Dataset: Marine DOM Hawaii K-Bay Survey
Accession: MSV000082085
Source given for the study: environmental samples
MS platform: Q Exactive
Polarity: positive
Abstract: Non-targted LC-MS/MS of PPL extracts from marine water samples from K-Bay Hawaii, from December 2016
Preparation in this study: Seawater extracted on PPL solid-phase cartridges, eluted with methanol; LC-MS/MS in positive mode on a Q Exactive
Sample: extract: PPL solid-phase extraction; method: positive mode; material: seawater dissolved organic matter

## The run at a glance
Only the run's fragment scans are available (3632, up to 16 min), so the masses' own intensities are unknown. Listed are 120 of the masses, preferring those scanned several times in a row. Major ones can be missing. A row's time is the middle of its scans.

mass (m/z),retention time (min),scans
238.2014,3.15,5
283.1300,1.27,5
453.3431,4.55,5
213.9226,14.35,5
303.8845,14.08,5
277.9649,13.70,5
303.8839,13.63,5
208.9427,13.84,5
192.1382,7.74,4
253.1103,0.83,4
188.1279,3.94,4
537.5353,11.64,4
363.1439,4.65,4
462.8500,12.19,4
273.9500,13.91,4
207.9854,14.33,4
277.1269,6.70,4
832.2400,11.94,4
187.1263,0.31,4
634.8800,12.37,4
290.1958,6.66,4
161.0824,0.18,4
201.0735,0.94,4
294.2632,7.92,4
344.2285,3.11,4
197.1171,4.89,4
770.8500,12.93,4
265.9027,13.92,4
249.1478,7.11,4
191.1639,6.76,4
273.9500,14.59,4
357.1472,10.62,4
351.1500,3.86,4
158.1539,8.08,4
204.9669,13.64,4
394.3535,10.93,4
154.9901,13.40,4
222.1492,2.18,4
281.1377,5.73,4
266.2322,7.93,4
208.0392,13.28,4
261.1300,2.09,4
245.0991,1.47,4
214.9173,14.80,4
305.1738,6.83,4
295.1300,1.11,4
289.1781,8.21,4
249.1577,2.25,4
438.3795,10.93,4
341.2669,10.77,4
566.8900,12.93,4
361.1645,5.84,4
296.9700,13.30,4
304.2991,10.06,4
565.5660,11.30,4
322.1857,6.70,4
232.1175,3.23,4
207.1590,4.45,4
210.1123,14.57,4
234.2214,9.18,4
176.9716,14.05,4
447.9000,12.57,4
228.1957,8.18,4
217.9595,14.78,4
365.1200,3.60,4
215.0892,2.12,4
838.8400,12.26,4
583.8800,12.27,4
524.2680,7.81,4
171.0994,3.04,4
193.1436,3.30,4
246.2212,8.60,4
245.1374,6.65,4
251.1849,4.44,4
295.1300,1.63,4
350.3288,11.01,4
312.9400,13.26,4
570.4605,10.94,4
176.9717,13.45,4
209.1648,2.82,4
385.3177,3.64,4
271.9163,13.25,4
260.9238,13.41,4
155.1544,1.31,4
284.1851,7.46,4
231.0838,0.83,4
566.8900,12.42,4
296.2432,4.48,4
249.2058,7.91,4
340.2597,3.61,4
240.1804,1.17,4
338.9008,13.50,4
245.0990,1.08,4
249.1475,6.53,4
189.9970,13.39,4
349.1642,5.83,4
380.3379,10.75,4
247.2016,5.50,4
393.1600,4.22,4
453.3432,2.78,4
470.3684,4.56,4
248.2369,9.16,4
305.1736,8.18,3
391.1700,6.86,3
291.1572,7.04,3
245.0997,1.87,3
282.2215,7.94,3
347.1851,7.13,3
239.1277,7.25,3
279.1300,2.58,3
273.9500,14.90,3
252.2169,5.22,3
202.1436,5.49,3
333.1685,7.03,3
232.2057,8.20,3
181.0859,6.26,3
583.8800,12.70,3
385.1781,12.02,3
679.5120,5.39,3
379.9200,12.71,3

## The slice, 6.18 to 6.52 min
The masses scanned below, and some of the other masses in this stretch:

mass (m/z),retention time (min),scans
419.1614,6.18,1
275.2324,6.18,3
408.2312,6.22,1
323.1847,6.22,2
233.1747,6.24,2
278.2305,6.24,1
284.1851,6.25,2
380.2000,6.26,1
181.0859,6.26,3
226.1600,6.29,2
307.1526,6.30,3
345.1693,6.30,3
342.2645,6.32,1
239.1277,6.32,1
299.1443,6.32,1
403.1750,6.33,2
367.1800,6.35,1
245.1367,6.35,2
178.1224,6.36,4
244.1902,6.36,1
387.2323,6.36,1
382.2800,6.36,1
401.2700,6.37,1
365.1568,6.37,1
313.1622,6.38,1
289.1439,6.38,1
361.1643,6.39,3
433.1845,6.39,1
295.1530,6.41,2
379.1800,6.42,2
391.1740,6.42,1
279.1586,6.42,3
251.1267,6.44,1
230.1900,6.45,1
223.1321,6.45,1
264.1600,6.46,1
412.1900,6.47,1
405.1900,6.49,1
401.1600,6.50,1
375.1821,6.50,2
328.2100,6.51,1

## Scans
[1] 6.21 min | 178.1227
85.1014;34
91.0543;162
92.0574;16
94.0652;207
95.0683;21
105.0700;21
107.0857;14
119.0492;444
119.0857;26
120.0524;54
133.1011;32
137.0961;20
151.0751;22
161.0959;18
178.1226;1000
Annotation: Composition C11H16NO+; not identified further. Confidence 1.00.
Structure candidates, most likely first: (2-formylphenyl)methyl-trimethylazanium, C[N+](C)(C)Cc1ccccc1C=O as [M]+ (0.20); trimethyl-(4-methylbenzoyl)azanium, Cc1ccc(C(=O)[N+](C)(C)C)cc1 as [M]+ (0.15); 3-methyl-N-propylbenzamide, CCCNC(=O)c1cccc(C)c1 as [M+H]+ (0.03); not listed (0.62)
Fragment ions: 178.1226: precursor; 161.0959: C11H13O+ (loss of NH3); 137.0961: C9H13O+ (loss of C2H3N); 133.1011: C10H13+ (loss of CH3NO); 119.0857: C9H11+ (loss of C2H5NO); 119.0492: C8H7O+ (loss of C3H9N); 105.0700: C8H9+ (loss of C3H7NO); 94.0652: C6H8N+ (loss of C5H8O); 91.0543: C7H7+ (loss of C4H9NO); 85.1014: C6H13+ (loss of C5H3NO)

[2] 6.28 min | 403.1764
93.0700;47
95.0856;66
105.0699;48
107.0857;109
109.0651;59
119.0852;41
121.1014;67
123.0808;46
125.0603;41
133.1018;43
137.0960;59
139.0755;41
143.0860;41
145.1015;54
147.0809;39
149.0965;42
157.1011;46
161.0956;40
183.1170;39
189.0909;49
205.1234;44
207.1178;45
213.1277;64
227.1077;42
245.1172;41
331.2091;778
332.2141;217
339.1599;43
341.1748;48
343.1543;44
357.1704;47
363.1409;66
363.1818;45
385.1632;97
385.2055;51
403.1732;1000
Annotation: Tentative composition C22H27O7+. This scan alone may not settle the call.

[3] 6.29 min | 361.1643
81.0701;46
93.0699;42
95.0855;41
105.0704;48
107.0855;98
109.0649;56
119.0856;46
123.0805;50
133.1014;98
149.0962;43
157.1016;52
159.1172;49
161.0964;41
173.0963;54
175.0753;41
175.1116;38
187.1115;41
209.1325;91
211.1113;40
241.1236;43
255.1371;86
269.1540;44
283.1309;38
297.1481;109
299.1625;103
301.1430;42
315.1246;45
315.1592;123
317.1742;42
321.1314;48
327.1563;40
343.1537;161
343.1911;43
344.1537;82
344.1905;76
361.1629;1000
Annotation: Likely formula C20H24O6 ([M+H]+, ion C20H25O6+). Confidence 0.72.
Fragment ions: 361.1629: precursor; 343.1537: C20H23O5+ (loss of H2O); 321.1314: C17H21O6+ (loss of C3H4); 317.1742: C19H25O4+ (loss of CO2); 315.1592: C19H23O4+ (loss of CH2O2); 315.1246: C18H19O5+ (loss of C2H6O); 301.1430: C18H21O4+ (loss of C2H4O2); 299.1625: C19H23O3+ (loss of CH2O3); 297.1481: C19H21O3+ (loss of CH2O2 + H2O); 269.1540: C18H21O2+ (loss of C2H4O4); 255.1371: C17H19O2+ (loss of C3H6O4); 241.1236: C16H17O2+ (loss of C4H8O4); 211.1113: C15H15O+ (loss of C5H10O5); 209.1325: C16H17+ (loss of C4H8O6); 187.1115: C13H15O+ (loss of C7H10O5); 175.1116: C12H15O+ (loss of C8H10O5); 175.0753: C11H11O2+ (loss of C9H14O4); 173.0963: C12H13O+ (loss of C8H12O5); 161.0964: C11H13O+; 159.1172: C12H15+; 157.1016: C12H13+; 149.0962: C10H13O+; 133.1014: C10H13+; 123.0805: C8H11O+; 119.0856: C9H11+; 109.0649: C7H9O+; 107.0855: C8H11+; 105.0704: C8H9+; 95.0855: C7H11+; 93.0699: C7H9+; 81.0701: C6H9+

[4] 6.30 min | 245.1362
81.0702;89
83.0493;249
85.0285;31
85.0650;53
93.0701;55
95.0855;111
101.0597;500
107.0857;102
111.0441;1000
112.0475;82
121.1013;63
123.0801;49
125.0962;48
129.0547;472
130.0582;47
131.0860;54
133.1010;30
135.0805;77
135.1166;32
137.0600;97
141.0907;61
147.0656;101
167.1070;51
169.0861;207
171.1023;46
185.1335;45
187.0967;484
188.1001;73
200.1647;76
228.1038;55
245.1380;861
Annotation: Composition C12H21O5+; not identified further. Confidence 0.99.
Fragment ions: 245.1380: precursor; 187.0967: C9H15O4+ (loss of C3H6O); 171.1023: C9H15O3+ (loss of C3H6O2); 169.0861: C9H13O3+ (loss of C3H8O2); 167.1070: C10H15O2+ (loss of C2H6O3); 147.0656: C6H11O4+ (loss of C6H10O); 141.0907: C8H13O2+ (loss of C4H8O3); 135.0805: C9H11O+; 131.0860: C10H11+; 129.0547: C6H9O3+ (loss of C6H12O2); 125.0962: C8H13O+ (loss of C4H8O4); 123.0801: C8H11O+ (loss of C4H10O4); 121.1013: C9H13+ (loss of C3H8O5); 111.0441: C6H7O2+ (loss of C6H14O3); 107.0857: C8H11+ (loss of C4H10O5); 101.0597: C5H9O2+ (loss of C7H12O3); 95.0855: C7H11+ (loss of C5H10O5); 93.0701: C7H9+ (loss of C5H12O5); 85.0650: C5H9O+ (loss of C7H12O4); 83.0493: C5H7O+ (loss of C7H14O4); 81.0702: C6H9+ (loss of C6H12O5)

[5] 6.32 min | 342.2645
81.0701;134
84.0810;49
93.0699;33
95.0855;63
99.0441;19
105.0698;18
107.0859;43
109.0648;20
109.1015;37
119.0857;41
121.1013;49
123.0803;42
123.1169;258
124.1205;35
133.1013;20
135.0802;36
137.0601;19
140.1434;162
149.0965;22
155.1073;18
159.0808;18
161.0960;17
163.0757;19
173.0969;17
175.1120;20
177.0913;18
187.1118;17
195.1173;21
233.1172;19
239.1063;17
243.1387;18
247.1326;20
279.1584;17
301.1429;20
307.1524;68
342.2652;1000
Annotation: Tentative composition C19H36NO4+. Confidence 0.64.
Fragment ions: 342.2652: precursor; 187.1118: C13H15O+; 177.0913: C11H13O2+; 175.1120: C12H15O+; 173.0969: C12H13O+; 163.0757: C10H11O2+; 161.0960: C11H13O+; 159.0808: C11H11O+; 155.1073: C9H15O2+ (loss of C10H21NO2); 149.0965: C10H13O+; 140.1434: C9H18N+; 137.0601: C8H9O2+; 135.0802: C9H11O+; 133.1013: C10H13+; 123.1169: C9H15+; 123.0803: C8H11O+; 121.1013: C9H13+; 119.0857: C9H11+; 109.1015: C8H13+; 109.0648: C7H9O+; 107.0859: C8H11+; 105.0698: C8H9+; 99.0441: C5H7O2+; 95.0855: C7H11+; 93.0699: C7H9+; 84.0810: C5H10N+; 81.0701: C6H9+

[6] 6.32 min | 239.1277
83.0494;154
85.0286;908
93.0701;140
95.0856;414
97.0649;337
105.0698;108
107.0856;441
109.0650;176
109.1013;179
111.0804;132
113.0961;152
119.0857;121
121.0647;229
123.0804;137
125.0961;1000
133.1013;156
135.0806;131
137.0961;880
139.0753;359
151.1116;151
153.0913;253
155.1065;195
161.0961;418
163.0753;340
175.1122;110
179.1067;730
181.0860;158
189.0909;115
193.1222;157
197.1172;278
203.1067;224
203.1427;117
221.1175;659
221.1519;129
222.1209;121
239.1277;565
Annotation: Composition C13H19O4+; not identified further. Confidence 1.00.
Fragment ions: 239.1277: precursor; 221.1175: C13H17O3+ (loss of H2O); 203.1067: C13H15O2+ (loss of 2 H2O); 197.1172: C11H17O3+ (loss of C2H2O); 193.1222: C12H17O2+ (loss of CH2O2); 189.0909: C12H13O2+; 181.0860: C10H13O3+ (loss of C3H6O); 179.1067: C11H15O2+ (loss of C2H4O2); 175.1122: C12H15O+ (loss of CH2O2 + H2O); 163.0753: C10H11O2+ (loss of C3H8O2); 161.0961: C11H13O+ (loss of C2H6O3); 155.1065: C9H15O2+ (loss of C4H4O2); 153.0913: C9H13O2+ (loss of C4H6O2); 151.1116: C10H15O+ (loss of C3H4O3); 139.0753: C8H11O2+ (loss of C5H8O2); 137.0961: C9H13O+ (loss of C4H6O3); 135.0806: C9H11O+ (loss of C4H8O3); 133.1013: C10H13+ (loss of C3H6O4); 125.0961: C8H13O+ (loss of C5H6O3); 123.0804: C8H11O+ (loss of C5H8O3); 121.0647: C8H9O+ (loss of C5H10O3); 119.0857: C9H11+ (loss of C4H8O4); 113.0961: C7H13O+ (loss of C6H6O3); 111.0804: C7H11O+ (loss of C6H8O3); 109.1013: C8H13+ (loss of C5H6O4); 109.0650: C7H9O+ (loss of C6H10O3); 107.0856: C8H11+ (loss of C5H8O4); 105.0698: C8H9+ (loss of C5H10O4); 97.0649: C6H9O+ (loss of C7H10O3); 95.0856: C7H11+ (loss of C6H8O4); 93.0701: C7H9+ (loss of C6H10O4); 85.0286: C4H5O2+ (loss of C9H14O2); 83.0494: C5H7O+ (loss of C8H12O3)

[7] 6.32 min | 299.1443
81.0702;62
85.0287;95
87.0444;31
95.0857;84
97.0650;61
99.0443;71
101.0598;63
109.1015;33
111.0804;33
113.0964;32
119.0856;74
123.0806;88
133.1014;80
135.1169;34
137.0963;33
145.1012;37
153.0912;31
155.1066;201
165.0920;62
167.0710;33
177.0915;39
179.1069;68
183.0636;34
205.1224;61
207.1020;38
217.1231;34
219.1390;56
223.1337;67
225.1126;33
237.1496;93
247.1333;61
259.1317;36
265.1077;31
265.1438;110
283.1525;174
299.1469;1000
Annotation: Small ions: 145.1012 C11H13+, 135.1169 C10H15+, 133.1014 C10H13+, 119.0856 C9H11+, 109.1015 C8H13+, 95.0857 C7H11+, 87.0444 C4H7O2+, 85.0287 C4H5O2+, 81.0702 C6H9+. Formula: undetermined. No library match.

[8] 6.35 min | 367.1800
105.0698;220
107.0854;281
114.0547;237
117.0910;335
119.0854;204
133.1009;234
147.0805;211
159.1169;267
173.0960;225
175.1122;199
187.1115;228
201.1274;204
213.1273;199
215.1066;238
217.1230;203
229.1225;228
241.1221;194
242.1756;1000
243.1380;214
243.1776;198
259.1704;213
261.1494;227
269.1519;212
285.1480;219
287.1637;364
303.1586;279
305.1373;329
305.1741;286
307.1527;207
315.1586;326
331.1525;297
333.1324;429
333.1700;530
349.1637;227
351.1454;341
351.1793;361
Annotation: Small ions: 159.1169 C12H15+, 133.1009 C10H13+, 119.0854 C9H11+, 114.0547 C5H8NO2+, 107.0854 C8H11+, 105.0698 C8H9+. Formula: undetermined. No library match.

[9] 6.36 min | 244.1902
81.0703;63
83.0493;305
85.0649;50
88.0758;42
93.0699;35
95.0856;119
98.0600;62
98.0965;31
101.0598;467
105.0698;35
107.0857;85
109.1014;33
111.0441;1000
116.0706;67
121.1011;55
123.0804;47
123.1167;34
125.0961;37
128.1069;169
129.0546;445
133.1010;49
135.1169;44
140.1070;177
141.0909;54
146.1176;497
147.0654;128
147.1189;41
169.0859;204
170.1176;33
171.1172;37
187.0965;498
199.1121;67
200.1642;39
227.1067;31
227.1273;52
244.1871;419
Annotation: Likely formula C13H25NO3 ([M+H]+, ion C13H26NO3+). Confidence 0.73.
Fragment ions: 146.1176: C7H16NO2+ (loss of C6H10O); 141.0909: C8H13O2+ (loss of C5H13NO); 140.1070: C8H14NO+ (loss of C5H12O2); 135.1169: C10H15+; 133.1010: C10H13+; 129.0546: C6H9O3+ (loss of C7H17N); 128.1069: C7H14NO+ (loss of C6H12O2); 123.0804: C8H11O+; 121.1011: C9H13+; 116.0706: C5H10NO2+ (loss of C8H16O); 111.0441: C6H7O2+; 107.0857: C8H11+; 101.0598: C5H9O2+ (loss of C8H17NO); 98.0600: C5H8NO+ (loss of C8H18O2); 95.0856: C7H11+ (loss of C6H15NO3); 88.0758: C4H10NO+ (loss of C9H16O2); 85.0649: C5H9O+ (loss of C8H17NO2); 83.0493: C5H7O+ (loss of C8H19NO2); 81.0703: C6H9+ (loss of C7H17NO3)

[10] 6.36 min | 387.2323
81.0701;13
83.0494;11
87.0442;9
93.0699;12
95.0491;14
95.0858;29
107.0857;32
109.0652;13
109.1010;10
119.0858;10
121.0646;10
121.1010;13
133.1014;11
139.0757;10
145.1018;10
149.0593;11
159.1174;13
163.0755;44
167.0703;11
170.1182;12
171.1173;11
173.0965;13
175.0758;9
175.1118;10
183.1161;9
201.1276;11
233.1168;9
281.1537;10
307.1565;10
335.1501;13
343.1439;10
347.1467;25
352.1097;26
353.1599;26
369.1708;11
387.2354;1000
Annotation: Likely formula C18H36O7 ([M+Na]+, ion C18H36NaO7+). This ion alone may not settle the call. Confidence 0.78.
Fragment ions: 387.2354: precursor; 201.1276: C14H17O+; 183.1161: C14H15+; 175.1118: C12H15O+; 175.0758: C11H11O2+; 173.0965: C12H13O+; 171.1173: C13H15+; 167.0703: C9H11O3+; 163.0755: C10H11O2+; 159.1174: C12H15+; 149.0593: C9H9O2+; 145.1018: C11H13+; 139.0757: C8H11O2+; 133.1014: C10H13+; 121.1010: C9H13+; 121.0646: C8H9O+; 119.0858: C9H11+; 109.1010: C8H13+; 109.0652: C7H9O+; 107.0857: C8H11+; 95.0858: C7H11+; 95.0491: C6H7O+; 93.0699: C7H9+; 87.0442: C4H7O2+; 83.0494: C5H7O+; 81.0701: C6H9+

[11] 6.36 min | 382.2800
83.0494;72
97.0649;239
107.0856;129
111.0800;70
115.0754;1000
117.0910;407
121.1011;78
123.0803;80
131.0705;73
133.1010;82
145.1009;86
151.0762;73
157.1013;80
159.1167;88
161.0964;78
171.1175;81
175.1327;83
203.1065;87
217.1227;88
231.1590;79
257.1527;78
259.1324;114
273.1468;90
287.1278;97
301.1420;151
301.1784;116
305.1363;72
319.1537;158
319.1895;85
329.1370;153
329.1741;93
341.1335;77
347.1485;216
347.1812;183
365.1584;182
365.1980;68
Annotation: Likely formula C18H36O7 ([M+NH4]+, ion C18H40NO7+). Confidence 0.94.
Fragment ions: 203.1065: C13H15O2+; 175.1327: C9H19O3+; 171.1175: C13H15+; 161.0964: C11H13O+; 159.1167: C12H15+; 157.1013: C12H13+; 151.0762: C9H11O2+; 145.1009: C11H13+; 133.1010: C10H13+; 131.0705: C6H11O3+; 123.0803: C8H11O+; 121.1011: C9H13+; 117.0910: C6H13O2+; 115.0754: C6H11O2+; 111.0800: C7H11O+; 107.0856: C8H11+; 97.0649: C6H9O+; 83.0494: C5H7O+

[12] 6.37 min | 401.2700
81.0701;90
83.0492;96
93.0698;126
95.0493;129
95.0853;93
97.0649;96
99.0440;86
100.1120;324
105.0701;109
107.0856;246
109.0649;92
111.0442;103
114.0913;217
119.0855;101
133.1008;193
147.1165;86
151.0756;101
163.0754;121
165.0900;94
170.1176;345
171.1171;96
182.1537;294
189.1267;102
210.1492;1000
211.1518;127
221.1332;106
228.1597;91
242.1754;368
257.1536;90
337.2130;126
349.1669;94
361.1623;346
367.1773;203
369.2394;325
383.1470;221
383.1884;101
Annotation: Small ions: 171.1171 C13H15+, 147.1165 C11H15+, 133.1008 C10H13+, 119.0855 C9H11+, 107.0856 C8H11+, 105.0701 C8H9+, 100.1120 C6H14N+, 95.0853 C7H11+, 93.0698 C7H9+, 81.0701 C6H9+. Formula: undetermined. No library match.

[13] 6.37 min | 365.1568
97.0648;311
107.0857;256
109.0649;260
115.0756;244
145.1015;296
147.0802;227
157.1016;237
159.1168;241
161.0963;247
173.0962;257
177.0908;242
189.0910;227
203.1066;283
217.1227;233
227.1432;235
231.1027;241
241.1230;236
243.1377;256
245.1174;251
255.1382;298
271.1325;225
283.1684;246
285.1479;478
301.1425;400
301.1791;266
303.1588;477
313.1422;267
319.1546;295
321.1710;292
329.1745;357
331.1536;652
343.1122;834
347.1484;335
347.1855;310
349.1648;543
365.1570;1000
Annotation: Tentative composition C19H25O7+. This scan alone may not settle the call. Confidence 0.52.
Fragment ions: 365.1570: precursor; 347.1484: C19H23O6+ (loss of H2O); 321.1710: C18H25O5+ (loss of CO2); 319.1546: C18H23O5+ (loss of CH2O2); 303.1588: C18H23O4+ (loss of CH2O3); 301.1425: C18H21O4+ (loss of CH2O2 + H2O); 285.1479: C18H21O3+ (loss of CH4O4); 271.1325: C17H19O3+ (loss of C2H6O4); 255.1382: C17H19O2+ (loss of C2H6O5); 245.1174: C15H17O3+ (loss of C4H8O4); 243.1377: C16H19O2+ (loss of C3H6O5); 241.1230: C16H17O2+ (loss of C3H8O5); 231.1027: C14H15O3+ (loss of C5H10O4); 227.1432: C16H19O+ (loss of C3H6O6); 217.1227: C14H17O2+ (loss of C5H8O5); 203.1066: C13H15O2+ (loss of C6H10O5); 189.0910: C12H13O2+ (loss of C7H12O5); 177.0908: C11H13O2+ (loss of C8H12O5); 173.0962: C12H13O+ (loss of C7H12O6); 161.0963: C11H13O+; 159.1168: C12H15+; 157.1016: C12H13+; 147.0802: C10H11O+; 145.1015: C11H13+; 115.0756: C6H11O2+; 109.0649: C7H9O+; 107.0857: C8H11+; 97.0648: C6H9O+

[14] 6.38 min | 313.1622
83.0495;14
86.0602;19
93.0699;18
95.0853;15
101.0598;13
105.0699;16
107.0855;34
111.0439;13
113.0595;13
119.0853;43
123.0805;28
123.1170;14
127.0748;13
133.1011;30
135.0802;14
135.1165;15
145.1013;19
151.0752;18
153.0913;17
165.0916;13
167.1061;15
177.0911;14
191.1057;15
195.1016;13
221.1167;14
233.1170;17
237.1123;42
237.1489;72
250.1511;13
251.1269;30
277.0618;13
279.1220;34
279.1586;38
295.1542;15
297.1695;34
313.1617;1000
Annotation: Mass differences fit C6H10O4 to 167.1061. Small ions: 145.1013 C11H13+, 135.1165 C10H15+, 133.1011 C10H13+, 123.1170 C9H15+, 119.0853 C9H11+, 107.0855 C8H11+, 105.0699 C8H9+, 95.0853 C7H11+, 93.0699 C7H9+, 86.0602 C4H8NO+. Formula: undetermined. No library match.

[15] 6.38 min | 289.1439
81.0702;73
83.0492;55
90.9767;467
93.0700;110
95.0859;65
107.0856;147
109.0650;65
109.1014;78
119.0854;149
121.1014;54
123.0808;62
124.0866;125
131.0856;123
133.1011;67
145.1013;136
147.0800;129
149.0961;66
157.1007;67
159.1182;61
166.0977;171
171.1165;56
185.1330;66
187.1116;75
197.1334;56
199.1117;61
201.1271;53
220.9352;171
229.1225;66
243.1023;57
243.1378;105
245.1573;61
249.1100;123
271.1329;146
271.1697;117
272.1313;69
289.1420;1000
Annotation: Composition C17H21O4+; not identified further. Confidence 1.00.
Structure candidates for C17H22O5 [M+H-H2O]+, most likely first: Tenulin, CC1CC2OC(=O)C3(C)C2C(OC3(C)O)C2(C)C(=O)C=CC12 (0.39); not listed (0.61)
Fragment ions: 289.1420: precursor; 271.1329: C17H19O3+ (loss of H2O); 243.1378: C16H19O2+ (loss of CH2O2); 243.1023: C15H15O3+ (loss of C2H6O); 229.1225: C15H17O2+ (loss of C2H4O2); 201.1271: C14H17O+ (loss of C3H4O3); 199.1117: C14H15O+ (loss of C3H6O3); 197.1334: C15H17+ (loss of C2H4O4); 187.1116: C13H15O+ (loss of C4H6O3); 185.1330: C14H17+ (loss of C3H4O4); 171.1165: C13H15+ (loss of C4H6O4); 157.1007: C12H13+ (loss of C5H8O4); 149.0961: C10H13O+ (loss of C7H8O3); 147.0800: C10H11O+ (loss of C7H10O3); 145.1013: C11H13+ (loss of C6H8O4); 133.1011: C10H13+ (loss of C7H8O4); 131.0856: C10H11+ (loss of C7H10O4); 123.0808: C8H11O+ (loss of C9H10O3); 121.1014: C9H13+ (loss of C8H8O4); 119.0854: C9H11+ (loss of C8H10O4); 109.1014: C8H13+ (loss of C9H8O4); 109.0650: C7H9O+ (loss of C10H12O3); 107.0856: C8H11+ (loss of C9H10O4); 95.0859: C7H11+ (loss of C10H10O4); 93.0700: C7H9+ (loss of C10H12O4); 83.0492: C5H7O+; 81.0702: C6H9+

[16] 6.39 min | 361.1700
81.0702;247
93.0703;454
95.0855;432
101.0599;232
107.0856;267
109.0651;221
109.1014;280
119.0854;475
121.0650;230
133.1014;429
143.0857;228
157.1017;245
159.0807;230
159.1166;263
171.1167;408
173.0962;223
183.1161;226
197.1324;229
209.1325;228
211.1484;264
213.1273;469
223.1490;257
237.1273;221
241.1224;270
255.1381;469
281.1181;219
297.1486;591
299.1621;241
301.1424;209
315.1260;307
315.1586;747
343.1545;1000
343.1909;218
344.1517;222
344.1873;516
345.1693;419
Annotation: Small ions: 171.1167 C13H15+, 159.1166 C12H15+, 157.1017 C12H13+, 143.0857 C11H11+, 133.1014 C10H13+, 119.0854 C9H11+, 109.1014 C8H13+, 107.0856 C8H11+, 95.0855 C7H11+, 93.0703 C7H9+, 81.0702 C6H9+. Formula: undetermined. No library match.

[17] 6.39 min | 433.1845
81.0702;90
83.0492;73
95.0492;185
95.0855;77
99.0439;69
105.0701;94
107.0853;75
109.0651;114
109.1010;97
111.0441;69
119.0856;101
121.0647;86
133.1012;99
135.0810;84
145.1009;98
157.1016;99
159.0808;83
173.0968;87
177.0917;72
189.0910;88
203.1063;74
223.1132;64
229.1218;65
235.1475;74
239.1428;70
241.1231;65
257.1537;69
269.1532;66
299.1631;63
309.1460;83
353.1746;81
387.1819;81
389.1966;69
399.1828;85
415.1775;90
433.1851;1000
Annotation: Tentative composition C23H29O8+. Confidence 0.84.
Fragment ions: 433.1851: precursor; 415.1775: C23H27O7+ (loss of H2O); 389.1966: C22H29O6+ (loss of CO2); 387.1819: C22H27O6+ (loss of CH2O2); 353.1746: C22H25O4+ (loss of CH4O4); 299.1631: C19H23O3+ (loss of C4H6O5); 269.1532: C18H21O2+ (loss of C5H8O6); 257.1537: C17H21O2+ (loss of C6H8O6); 241.1231: C16H17O2+ (loss of C7H12O6); 239.1428: C17H19O+ (loss of C6H10O7); 235.1475: C18H19+ (loss of C5H10O8); 229.1218: C15H17O2+; 223.1132: C16H15O+; 203.1063: C13H15O2+; 189.0910: C12H13O2+; 177.0917: C11H13O2+; 173.0968: C12H13O+; 159.0808: C11H11O+; 157.1016: C12H13+; 145.1009: C11H13+; 135.0810: C9H11O+; 133.1012: C10H13+; 121.0647: C8H9O+; 119.0856: C9H11+; 111.0441: C6H7O2+; 109.1010: C8H13+; 109.0651: C7H9O+; 107.0853: C8H11+; 105.0701: C8H9+; 99.0439: C5H7O2+; 95.0855: C7H11+; 95.0492: C6H7O+; 83.0492: C5H7O+; 81.0702: C6H9+

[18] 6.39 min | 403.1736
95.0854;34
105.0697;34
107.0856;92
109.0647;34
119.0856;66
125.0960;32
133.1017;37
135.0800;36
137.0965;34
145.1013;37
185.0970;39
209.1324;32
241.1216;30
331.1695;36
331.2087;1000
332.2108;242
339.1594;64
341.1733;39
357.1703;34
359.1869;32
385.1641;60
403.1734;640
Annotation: Tentative composition C20H28NaO7+.

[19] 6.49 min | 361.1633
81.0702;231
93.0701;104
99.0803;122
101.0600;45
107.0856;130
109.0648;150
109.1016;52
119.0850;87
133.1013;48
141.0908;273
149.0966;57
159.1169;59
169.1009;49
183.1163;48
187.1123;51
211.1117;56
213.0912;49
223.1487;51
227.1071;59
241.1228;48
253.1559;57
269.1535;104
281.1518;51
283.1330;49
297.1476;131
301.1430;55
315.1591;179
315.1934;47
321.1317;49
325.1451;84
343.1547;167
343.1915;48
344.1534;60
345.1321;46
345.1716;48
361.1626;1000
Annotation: Composition C20H25O6+; not identified further. Confidence 0.98.
Fragment ions: 361.1626: precursor; 345.1321: C19H21O6+ (loss of CH4); 343.1547: C20H23O5+ (loss of H2O); 325.1451: C20H21O4+ (loss of 2 H2O); 321.1317: C17H21O6+ (loss of C3H4); 315.1591: C19H23O4+ (loss of CH2O2); 301.1430: C18H21O4+ (loss of C2H4O2); 297.1476: C19H21O3+ (loss of CH2O2 + H2O); 283.1330: C18H19O3+ (loss of C2H6O3); 281.1518: C19H21O2+ (loss of CH4O4); 269.1535: C18H21O2+ (loss of C2H4O4); 241.1228: C16H17O2+ (loss of C4H8O4); 227.1071: C15H15O2+ (loss of C5H10O4); 223.1487: C17H19+ (loss of C3H6O6); 213.0912: C14H13O2+ (loss of C6H12O4); 211.1117: C15H15O+ (loss of C5H10O5); 187.1123: C13H15O+ (loss of C7H10O5); 183.1163: C14H15+ (loss of C6H10O6); 169.1009: C13H13+ (loss of C7H12O6); 159.1169: C12H15+; 149.0966: C10H13O+; 141.0908: C8H13O2+; 133.1013: C10H13+; 119.0850: C9H11+; 109.1016: C8H13+; 109.0648: C7H9O+; 107.0856: C8H11+; 101.0600: C5H9O2+; 99.0803: C6H11O+; 93.0701: C7H9+; 81.0702: C6H9+

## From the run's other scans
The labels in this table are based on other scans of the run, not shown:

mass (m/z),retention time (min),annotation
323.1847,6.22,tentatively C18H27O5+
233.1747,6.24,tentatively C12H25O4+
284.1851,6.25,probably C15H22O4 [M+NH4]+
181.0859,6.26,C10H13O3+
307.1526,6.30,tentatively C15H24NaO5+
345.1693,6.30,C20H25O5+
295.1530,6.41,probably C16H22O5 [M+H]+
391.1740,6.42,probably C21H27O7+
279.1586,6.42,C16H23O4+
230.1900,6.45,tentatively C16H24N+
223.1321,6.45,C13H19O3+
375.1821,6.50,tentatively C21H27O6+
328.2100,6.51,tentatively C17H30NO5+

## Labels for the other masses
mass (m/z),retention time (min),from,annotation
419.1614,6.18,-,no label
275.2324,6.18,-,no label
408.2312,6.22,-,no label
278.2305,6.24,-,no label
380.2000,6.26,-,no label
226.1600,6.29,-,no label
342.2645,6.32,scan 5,tentatively C19H36NO4+
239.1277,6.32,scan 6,C13H19O4+
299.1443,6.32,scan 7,no label
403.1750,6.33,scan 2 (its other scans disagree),tentatively C22H27O7+
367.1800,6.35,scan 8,no label
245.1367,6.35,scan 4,C12H21O5+
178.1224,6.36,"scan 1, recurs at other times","C11H16NO+ (perhaps background, or a peak's tail)"
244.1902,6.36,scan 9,probably C13H25NO3 [M+H]+
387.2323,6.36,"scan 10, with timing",probably [M+Na]+ of the molecule that gives 382.2800 (C18H36O7)
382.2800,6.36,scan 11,probably C18H36O7 [M+NH4]+
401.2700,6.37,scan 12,no label
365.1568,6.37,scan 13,tentatively C19H25O7+
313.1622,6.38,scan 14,no label
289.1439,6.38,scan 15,C17H21O4+
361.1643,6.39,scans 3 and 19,probably C20H24O6 [M+H]+
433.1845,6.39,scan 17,tentatively C23H29O8+
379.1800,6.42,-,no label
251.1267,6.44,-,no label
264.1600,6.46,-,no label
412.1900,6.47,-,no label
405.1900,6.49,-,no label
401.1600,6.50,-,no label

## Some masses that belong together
- At 6.36 min, 2 masses probably come from one molecule, C18H36O7: 382.2800 [M+NH4]+ and 387.2323 [M+Na]+.